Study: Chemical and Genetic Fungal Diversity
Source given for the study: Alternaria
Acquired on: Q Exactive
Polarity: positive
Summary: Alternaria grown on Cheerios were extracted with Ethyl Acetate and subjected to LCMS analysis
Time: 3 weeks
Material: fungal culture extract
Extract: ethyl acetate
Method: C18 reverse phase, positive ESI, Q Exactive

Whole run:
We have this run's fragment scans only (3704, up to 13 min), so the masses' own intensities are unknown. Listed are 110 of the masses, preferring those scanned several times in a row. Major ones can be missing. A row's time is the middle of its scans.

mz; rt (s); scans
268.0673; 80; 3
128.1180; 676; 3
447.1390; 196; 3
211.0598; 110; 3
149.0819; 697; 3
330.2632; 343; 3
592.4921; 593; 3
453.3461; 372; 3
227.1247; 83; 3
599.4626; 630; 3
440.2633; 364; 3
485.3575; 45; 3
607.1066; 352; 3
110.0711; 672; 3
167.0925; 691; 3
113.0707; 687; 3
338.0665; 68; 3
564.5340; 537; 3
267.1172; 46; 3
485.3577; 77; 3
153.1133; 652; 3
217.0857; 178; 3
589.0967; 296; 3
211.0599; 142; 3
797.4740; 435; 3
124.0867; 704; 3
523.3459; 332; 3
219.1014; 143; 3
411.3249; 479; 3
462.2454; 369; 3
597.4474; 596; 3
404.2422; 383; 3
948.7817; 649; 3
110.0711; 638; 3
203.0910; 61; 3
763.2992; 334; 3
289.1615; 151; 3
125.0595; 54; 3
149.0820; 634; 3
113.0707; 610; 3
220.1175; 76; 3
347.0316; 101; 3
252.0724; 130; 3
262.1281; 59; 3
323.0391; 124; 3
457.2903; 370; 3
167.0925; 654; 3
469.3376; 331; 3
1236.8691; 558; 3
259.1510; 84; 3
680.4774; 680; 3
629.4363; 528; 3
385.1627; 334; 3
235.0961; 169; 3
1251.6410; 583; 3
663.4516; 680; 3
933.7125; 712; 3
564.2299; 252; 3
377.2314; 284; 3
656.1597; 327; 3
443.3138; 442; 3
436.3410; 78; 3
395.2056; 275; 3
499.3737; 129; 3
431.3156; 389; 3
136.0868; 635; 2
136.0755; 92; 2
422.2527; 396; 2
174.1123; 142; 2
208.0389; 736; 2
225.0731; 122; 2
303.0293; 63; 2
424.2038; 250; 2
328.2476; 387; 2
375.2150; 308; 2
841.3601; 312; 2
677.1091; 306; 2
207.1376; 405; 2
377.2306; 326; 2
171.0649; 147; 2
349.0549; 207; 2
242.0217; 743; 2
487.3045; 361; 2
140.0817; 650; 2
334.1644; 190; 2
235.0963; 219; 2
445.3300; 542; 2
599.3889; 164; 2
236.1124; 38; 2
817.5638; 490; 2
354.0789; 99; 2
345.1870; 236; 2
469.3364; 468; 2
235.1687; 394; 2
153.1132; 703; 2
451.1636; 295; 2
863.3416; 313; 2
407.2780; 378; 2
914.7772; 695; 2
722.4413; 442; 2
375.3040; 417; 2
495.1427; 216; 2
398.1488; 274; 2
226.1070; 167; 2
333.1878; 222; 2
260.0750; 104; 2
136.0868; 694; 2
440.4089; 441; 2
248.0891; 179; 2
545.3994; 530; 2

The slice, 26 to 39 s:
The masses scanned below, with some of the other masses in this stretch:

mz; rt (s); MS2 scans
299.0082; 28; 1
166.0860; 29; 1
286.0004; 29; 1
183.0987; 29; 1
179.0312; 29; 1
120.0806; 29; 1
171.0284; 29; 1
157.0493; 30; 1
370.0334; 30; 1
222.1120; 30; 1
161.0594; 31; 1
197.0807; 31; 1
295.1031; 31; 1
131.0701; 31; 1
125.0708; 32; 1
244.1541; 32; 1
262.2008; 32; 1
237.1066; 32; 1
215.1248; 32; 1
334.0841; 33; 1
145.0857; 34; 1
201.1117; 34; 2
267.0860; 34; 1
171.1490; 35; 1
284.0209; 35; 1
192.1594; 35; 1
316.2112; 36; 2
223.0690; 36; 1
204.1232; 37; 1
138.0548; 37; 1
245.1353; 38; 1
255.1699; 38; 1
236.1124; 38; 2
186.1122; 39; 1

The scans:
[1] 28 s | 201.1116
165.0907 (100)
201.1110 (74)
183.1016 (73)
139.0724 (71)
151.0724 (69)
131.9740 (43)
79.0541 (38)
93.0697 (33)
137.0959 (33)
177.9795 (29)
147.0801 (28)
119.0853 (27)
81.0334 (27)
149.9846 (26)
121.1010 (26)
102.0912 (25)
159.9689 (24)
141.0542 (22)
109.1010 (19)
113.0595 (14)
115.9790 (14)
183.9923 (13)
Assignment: Likely formula C10H16O4 ([M+H]+, ion C10H17O4+).
Fragment ions:
79.0541: C6H7+
81.0334: C5H5O+
93.0697: C7H9+
109.1010: C8H13+ loss of C2H4O4
113.0595: C6H9O2+ loss of C4H8O2
119.0853: C9H11+
121.1010: C9H13+ loss of CH4O4
137.0959: C9H13O+ loss of CH2O2 + H2O
141.0542: C7H9O3+ loss of C3H8O
147.0801: C10H11O+ loss of 3 H2O
165.0907: C10H13O2+ loss of 2 H2O
183.1016: C10H15O3+ loss of H2O
201.1110: precursor

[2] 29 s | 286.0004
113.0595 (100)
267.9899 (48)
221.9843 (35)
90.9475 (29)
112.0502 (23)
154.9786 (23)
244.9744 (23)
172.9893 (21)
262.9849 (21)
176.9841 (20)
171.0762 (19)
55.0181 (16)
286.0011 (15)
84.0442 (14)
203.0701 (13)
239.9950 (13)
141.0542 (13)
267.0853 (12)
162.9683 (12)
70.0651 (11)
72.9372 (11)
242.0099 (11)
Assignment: Precursor loses H2O to 267.9899, CO2 to 242.0099, CH2O2 to 239.9950, CH2O2 + H2O to 221.9843. Fragments with one fitting formula: 84.0442 C4H6NO+, 70.0651 C4H8N+, 55.0181 C3H3O+. Formula: undetermined. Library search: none.

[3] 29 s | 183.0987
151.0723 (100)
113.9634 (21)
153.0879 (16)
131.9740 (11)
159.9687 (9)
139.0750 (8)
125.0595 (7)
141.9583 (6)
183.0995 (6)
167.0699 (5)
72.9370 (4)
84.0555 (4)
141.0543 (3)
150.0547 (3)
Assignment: Best ion formula, uncertain: C6H11N6O+. May be an in-source fragment.

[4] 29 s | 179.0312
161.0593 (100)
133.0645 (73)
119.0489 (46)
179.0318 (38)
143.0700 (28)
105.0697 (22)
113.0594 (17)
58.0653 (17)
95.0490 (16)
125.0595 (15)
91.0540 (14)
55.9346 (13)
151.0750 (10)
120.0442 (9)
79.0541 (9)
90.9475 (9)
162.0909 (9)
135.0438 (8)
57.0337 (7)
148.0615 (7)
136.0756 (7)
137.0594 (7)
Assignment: Composition C7H8NaO4+; not identified further. This ion alone may not settle the call.

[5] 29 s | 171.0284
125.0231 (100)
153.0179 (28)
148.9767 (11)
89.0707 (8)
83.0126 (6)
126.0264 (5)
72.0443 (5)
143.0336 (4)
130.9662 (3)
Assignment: Best ion formula, uncertain: C7H7O5+. This spectrum alone may not be enough to confirm it.
Fragment ions:
83.0126: C4H3O2+ loss of C3H4O3
125.0231: C6H5O3+ loss of CH2O2
153.0179: C7H5O4+ loss of H2O

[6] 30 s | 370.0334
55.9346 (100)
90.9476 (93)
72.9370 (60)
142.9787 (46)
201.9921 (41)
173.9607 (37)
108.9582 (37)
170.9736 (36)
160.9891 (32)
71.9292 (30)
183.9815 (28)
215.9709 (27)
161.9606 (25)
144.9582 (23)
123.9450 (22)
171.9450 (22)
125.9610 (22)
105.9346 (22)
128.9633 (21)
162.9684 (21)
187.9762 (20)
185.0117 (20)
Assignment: Reads as inorganic or metal-containing ion.

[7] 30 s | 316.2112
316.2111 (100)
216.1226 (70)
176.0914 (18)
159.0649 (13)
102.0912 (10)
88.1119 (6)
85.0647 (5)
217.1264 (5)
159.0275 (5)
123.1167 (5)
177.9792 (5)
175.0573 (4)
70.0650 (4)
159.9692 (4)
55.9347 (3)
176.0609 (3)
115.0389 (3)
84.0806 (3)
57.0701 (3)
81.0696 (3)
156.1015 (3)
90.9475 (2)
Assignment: [M+H]+ of C16H29NO5; best candidate, uncertain: COC(=O)CCC(=O)OCCN1C(C)(C)CC(O)CC1(C)C.
Candidates for C16H29NO5 [M+H]+, with the chance of each:
COC(=O)CCC(=O)OCCN1C(C)(C)CC(O)CC1(C)C 62%
C=C(CC(=O)OC)OOCCN1C(C)(C)CC(O)CC1(C)C 6%
COC(=O)CCC(=O)OCCN1C(C)(C)CCC(O)C1(C)C 3%
none of these 29%
Fragment ions:
57.0701: C4H9+
70.0650: C4H8N+
84.0806: C5H10N+
85.0647: C5H9O+
88.1119: C5H14N+
102.0912: C5H12NO+
115.0389: C5H7O3+
123.1167: C9H15+
159.0649: C7H11O4+
176.0914: C7H14NO4+
216.1226: C10H18NO4+
316.2111: precursor

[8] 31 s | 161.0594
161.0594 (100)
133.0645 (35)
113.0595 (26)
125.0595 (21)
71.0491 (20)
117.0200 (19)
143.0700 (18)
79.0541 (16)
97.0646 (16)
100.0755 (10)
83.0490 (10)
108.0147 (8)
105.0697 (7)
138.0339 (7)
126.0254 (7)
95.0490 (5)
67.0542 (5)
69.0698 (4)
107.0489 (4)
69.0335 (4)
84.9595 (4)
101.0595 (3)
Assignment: Composition C10H9O2+; not identified further.

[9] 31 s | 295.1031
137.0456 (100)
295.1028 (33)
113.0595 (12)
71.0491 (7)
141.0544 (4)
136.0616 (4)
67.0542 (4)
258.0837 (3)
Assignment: Likely formula C12H14N4O5 ([M+H]+, ion C12H15N4O5+).
Fragment ions:
71.0491: C4H7O+
113.0595: C6H9O2+
137.0456: C5H5N4O+
141.0544: C7H9O3+
295.1028: precursor

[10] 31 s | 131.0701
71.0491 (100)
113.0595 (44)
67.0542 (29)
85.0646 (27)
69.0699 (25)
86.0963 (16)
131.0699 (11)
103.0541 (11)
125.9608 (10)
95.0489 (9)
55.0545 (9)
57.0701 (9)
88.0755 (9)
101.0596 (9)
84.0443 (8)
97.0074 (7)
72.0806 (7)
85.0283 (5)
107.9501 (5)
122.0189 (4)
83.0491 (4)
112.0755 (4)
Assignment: C6H11O3+ fits the precursor's mass; [M+H]+ of C6H10O3. Structure not assigned.
Fragment ions:
55.0545: C4H7+ loss of C2H4O3
57.0701: C4H9+ loss of C2H2O3
67.0542: C5H7+ loss of CH2O2 + H2O
69.0699: C5H9+ loss of CH2O3
71.0491: C4H7O+ loss of C2H4O2
83.0491: C5H7O+ loss of CH4O2
85.0283: C4H5O2+ loss of C2H6O
85.0646: C5H9O+ loss of CH2O2
95.0489: C6H7O+ loss of 2 H2O
101.0596: C5H9O2+ loss of CH2O
113.0595: C6H9O2+ loss of H2O
131.0699: precursor

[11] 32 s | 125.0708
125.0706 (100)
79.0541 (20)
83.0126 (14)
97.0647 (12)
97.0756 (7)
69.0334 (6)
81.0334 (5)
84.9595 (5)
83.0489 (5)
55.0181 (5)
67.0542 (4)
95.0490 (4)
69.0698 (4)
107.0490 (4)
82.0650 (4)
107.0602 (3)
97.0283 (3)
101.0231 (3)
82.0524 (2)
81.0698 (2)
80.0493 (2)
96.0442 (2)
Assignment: Likely formula C6H8N2O ([M+H]+, ion C6H9N2O+).

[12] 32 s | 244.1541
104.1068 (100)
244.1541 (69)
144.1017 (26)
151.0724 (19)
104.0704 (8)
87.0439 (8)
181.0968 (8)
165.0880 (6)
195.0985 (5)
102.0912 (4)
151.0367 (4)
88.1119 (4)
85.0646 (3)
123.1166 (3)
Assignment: Best ion formula, uncertain: C12H22NO4+.
Fragment ions:
87.0439: C4H7O2+
102.0912: C5H12NO+
104.0704: C4H10NO2+
104.1068: C5H14NO+
144.1017: C7H14NO2+
244.1541: precursor

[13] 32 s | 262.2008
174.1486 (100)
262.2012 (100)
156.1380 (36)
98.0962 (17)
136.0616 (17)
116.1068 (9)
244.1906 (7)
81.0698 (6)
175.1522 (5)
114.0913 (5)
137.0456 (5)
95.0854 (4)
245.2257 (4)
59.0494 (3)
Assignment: Composition C13H28NO4+; not identified further.
Fragment ions:
81.0698: C6H9+
98.0962: C6H12N+
114.0913: C6H12NO+
116.1068: C6H14NO+
156.1380: C9H18NO+
174.1486: C9H20NO2+ loss of C4H8O2
244.1906: C13H26NO3+ loss of H2O
262.2012: precursor

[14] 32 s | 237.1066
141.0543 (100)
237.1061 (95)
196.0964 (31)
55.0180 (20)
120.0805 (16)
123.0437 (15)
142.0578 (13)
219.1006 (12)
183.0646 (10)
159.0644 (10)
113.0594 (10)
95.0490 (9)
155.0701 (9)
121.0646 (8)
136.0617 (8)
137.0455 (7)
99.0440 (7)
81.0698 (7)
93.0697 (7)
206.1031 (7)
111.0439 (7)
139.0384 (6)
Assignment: Fragments with one fitting formula: 121.0646 C8H9O+, 120.0805 C8H10N+, 99.0440 C5H7O2+, 95.0490 C6H7O+, 93.0697 C7H9+, 81.0698 C6H9+, 55.0180 C3H3O+. Often a marker: 120.0805 (phenylalanine immonium); isomers are possible. Formula: undetermined. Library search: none.

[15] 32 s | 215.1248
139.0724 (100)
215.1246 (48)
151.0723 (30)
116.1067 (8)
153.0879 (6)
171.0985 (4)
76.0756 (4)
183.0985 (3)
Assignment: [M+H]+ of C7H14N6O2; best candidate, uncertain: 2-N,4-N-bis(methoxymethyl)-1,3,5-triazine-2,4,6-triamine, COCNc1nc(N)nc(NCOC)n1. Likely class: Triazines.
Candidates for C7H14N6O2 [M+H]+, with the chance of each:
2-N,4-N-bis(methoxymethyl)-1,3,5-triazine-2,4,6-triamine, COCNc1nc(N)nc(NCOC)n1 67%
2-N,2-N-bis(methoxymethyl)-1,3,5-triazine-2,4,6-triamine, COCN(COC)c1nc(N)nc(N)n1 10%
none of these 23%

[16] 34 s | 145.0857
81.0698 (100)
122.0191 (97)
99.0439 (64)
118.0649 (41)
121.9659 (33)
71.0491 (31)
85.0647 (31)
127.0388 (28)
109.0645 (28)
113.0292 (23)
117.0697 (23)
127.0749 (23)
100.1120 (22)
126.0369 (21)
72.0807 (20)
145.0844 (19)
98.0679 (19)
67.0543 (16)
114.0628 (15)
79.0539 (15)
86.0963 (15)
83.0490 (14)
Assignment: Precursor loses 2 H2O to 109.0645, C2H6O to 99.0439, C2H4O2 to 85.0647, CH2O2 + H2O to 81.0698. Fragments with one fitting formula: 127.0749 C7H11O2+, 99.0439 C5H7O2+, 85.0647 C5H9O+, 83.0490 C5H7O+, 81.0698 C6H9+, 79.0539 C6H7+, 72.0807 C4H10N+, 71.0491 C4H7O+, 67.0543 C5H7+. Formula: undetermined. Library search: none.

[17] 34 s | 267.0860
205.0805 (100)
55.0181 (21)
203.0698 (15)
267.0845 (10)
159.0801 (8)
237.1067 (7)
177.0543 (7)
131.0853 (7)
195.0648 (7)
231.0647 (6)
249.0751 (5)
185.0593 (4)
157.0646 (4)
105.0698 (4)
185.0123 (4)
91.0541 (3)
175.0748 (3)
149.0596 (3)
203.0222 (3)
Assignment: Best ion formula, uncertain: C13H15O6+. Much of the strong signal is not assigned to this ion.

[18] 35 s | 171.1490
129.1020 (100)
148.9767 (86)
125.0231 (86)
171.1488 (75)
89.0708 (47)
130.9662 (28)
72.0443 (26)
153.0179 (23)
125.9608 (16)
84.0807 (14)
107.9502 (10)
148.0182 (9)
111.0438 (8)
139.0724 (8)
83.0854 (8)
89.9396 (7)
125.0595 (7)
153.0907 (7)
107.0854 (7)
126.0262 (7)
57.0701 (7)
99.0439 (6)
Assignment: Likely formula C9H18N2O ([M+H]+, ion C9H19N2O+).

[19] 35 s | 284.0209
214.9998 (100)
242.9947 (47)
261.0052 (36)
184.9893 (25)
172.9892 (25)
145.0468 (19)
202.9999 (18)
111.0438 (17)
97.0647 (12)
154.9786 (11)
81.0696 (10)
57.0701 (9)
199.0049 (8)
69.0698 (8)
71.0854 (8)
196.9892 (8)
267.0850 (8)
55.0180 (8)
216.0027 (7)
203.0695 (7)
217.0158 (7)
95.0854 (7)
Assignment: Likely iron adduct ion: FeC10H14NO5+.

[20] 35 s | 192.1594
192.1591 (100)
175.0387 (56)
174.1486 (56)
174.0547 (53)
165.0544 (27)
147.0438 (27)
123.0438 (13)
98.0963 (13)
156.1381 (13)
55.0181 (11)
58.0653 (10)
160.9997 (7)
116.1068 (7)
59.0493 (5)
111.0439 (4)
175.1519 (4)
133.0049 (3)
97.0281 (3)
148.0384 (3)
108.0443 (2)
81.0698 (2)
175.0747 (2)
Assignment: Best ion formula, uncertain: C9H22NO3+.

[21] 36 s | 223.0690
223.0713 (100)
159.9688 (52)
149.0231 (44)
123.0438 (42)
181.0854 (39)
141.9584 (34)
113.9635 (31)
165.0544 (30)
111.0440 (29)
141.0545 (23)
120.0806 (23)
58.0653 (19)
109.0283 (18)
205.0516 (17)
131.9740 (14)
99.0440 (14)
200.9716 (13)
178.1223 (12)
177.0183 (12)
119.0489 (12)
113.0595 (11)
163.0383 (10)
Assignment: Fragments with one fitting formula: 141.0545 C7H9O3+, 123.0438 C7H7O2+, 113.0595 C6H9O2+, 111.0440 C6H7O2+, 109.0283 C6H5O2+, 99.0440 C5H7O2+, 58.0653 C3H8N+. Formula: undetermined. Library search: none.

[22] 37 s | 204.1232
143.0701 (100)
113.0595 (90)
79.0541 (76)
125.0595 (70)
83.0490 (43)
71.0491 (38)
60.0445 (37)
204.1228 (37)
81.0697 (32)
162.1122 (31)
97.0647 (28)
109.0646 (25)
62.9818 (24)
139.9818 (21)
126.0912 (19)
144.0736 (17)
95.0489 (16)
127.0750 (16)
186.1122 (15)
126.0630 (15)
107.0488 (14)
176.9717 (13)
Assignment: Best ion formula, uncertain: C9H18NO4+.
Fragment ions:
60.0445: C2H6NO+
71.0491: C4H7O+
79.0541: C6H7+
81.0697: C6H9+
83.0490: C5H7O+
95.0489: C6H7O+
97.0647: C6H9O+
107.0488: C7H7O+
109.0646: C7H9O+
113.0595: C6H9O2+ loss of C3H9NO2
125.0595: C7H9O2+
126.0912: C7H12NO+ loss of C2H6O3
127.0750: C7H11O2+ loss of C2H7NO2
143.0701: C7H11O3+ loss of C2H7NO
162.1122: C7H16NO3+ loss of C2H2O
186.1122: C9H16NO3+ loss of H2O
204.1228: precursor

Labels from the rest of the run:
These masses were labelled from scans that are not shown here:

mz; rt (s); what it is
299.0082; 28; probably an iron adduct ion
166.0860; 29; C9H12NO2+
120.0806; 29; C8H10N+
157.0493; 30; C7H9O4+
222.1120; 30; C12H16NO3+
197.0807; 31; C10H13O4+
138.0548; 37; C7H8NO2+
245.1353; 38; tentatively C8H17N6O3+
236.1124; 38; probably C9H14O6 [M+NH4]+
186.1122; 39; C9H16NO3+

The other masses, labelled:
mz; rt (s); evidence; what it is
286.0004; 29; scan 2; no label
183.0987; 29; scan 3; tentatively C6H11N6O+
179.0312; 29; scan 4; probably C7H8NaO4+
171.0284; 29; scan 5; tentatively C7H7O5+
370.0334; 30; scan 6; probably an inorganic or metal-containing ion
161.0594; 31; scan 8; probably C10H9O2+
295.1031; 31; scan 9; probably C12H14N4O5 [M+H]+
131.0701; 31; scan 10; probably C6H10O3 [M+H]+
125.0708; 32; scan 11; probably C6H8N2O [M+H]+
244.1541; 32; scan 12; tentatively C12H22NO4+
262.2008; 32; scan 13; C13H28NO4+
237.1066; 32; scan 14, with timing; probably [M+Na]+ of the molecule that gives 215.1248 (C7H14N6O2), usually a lab contaminant
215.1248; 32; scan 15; tentatively 2-N,4-N-bis(methoxymethyl)-1,3,5-triazine-2,4,6-triamine, C7H14N6O2 [M+H]+, usually a lab contaminant
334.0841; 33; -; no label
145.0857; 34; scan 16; no label
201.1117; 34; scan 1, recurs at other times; probably C10H16O4 [M+H]+ (perhaps background, or a peak's tail)
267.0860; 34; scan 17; tentatively C13H15O6+ (the spectrum may be mixed)
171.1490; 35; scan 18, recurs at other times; probably C9H18N2O [M+H]+ (perhaps background, or a peak's tail)
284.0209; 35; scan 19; probably an iron adduct ion
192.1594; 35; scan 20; tentatively C9H22NO3+
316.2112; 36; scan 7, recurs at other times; tentatively COC(=O)CCC(=O)OCCN1C(C)(C)CC(O)CC1(C)C, C16H29NO5 [M+H]+, usually a lab contaminant (perhaps background, or a peak's tail)
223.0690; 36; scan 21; no label
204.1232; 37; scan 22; tentatively C9H18NO4+
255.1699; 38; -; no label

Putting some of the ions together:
- At 32 s, 2 masses probably come from one molecule, tentatively 2-N,4-N-bis(methoxymethyl)-1,3,5-triazine-2,4,6-triamine (C7H14N6O2), usually a lab contaminant: 215.1248 [M+H]+ and 237.1066 [M+Na]+.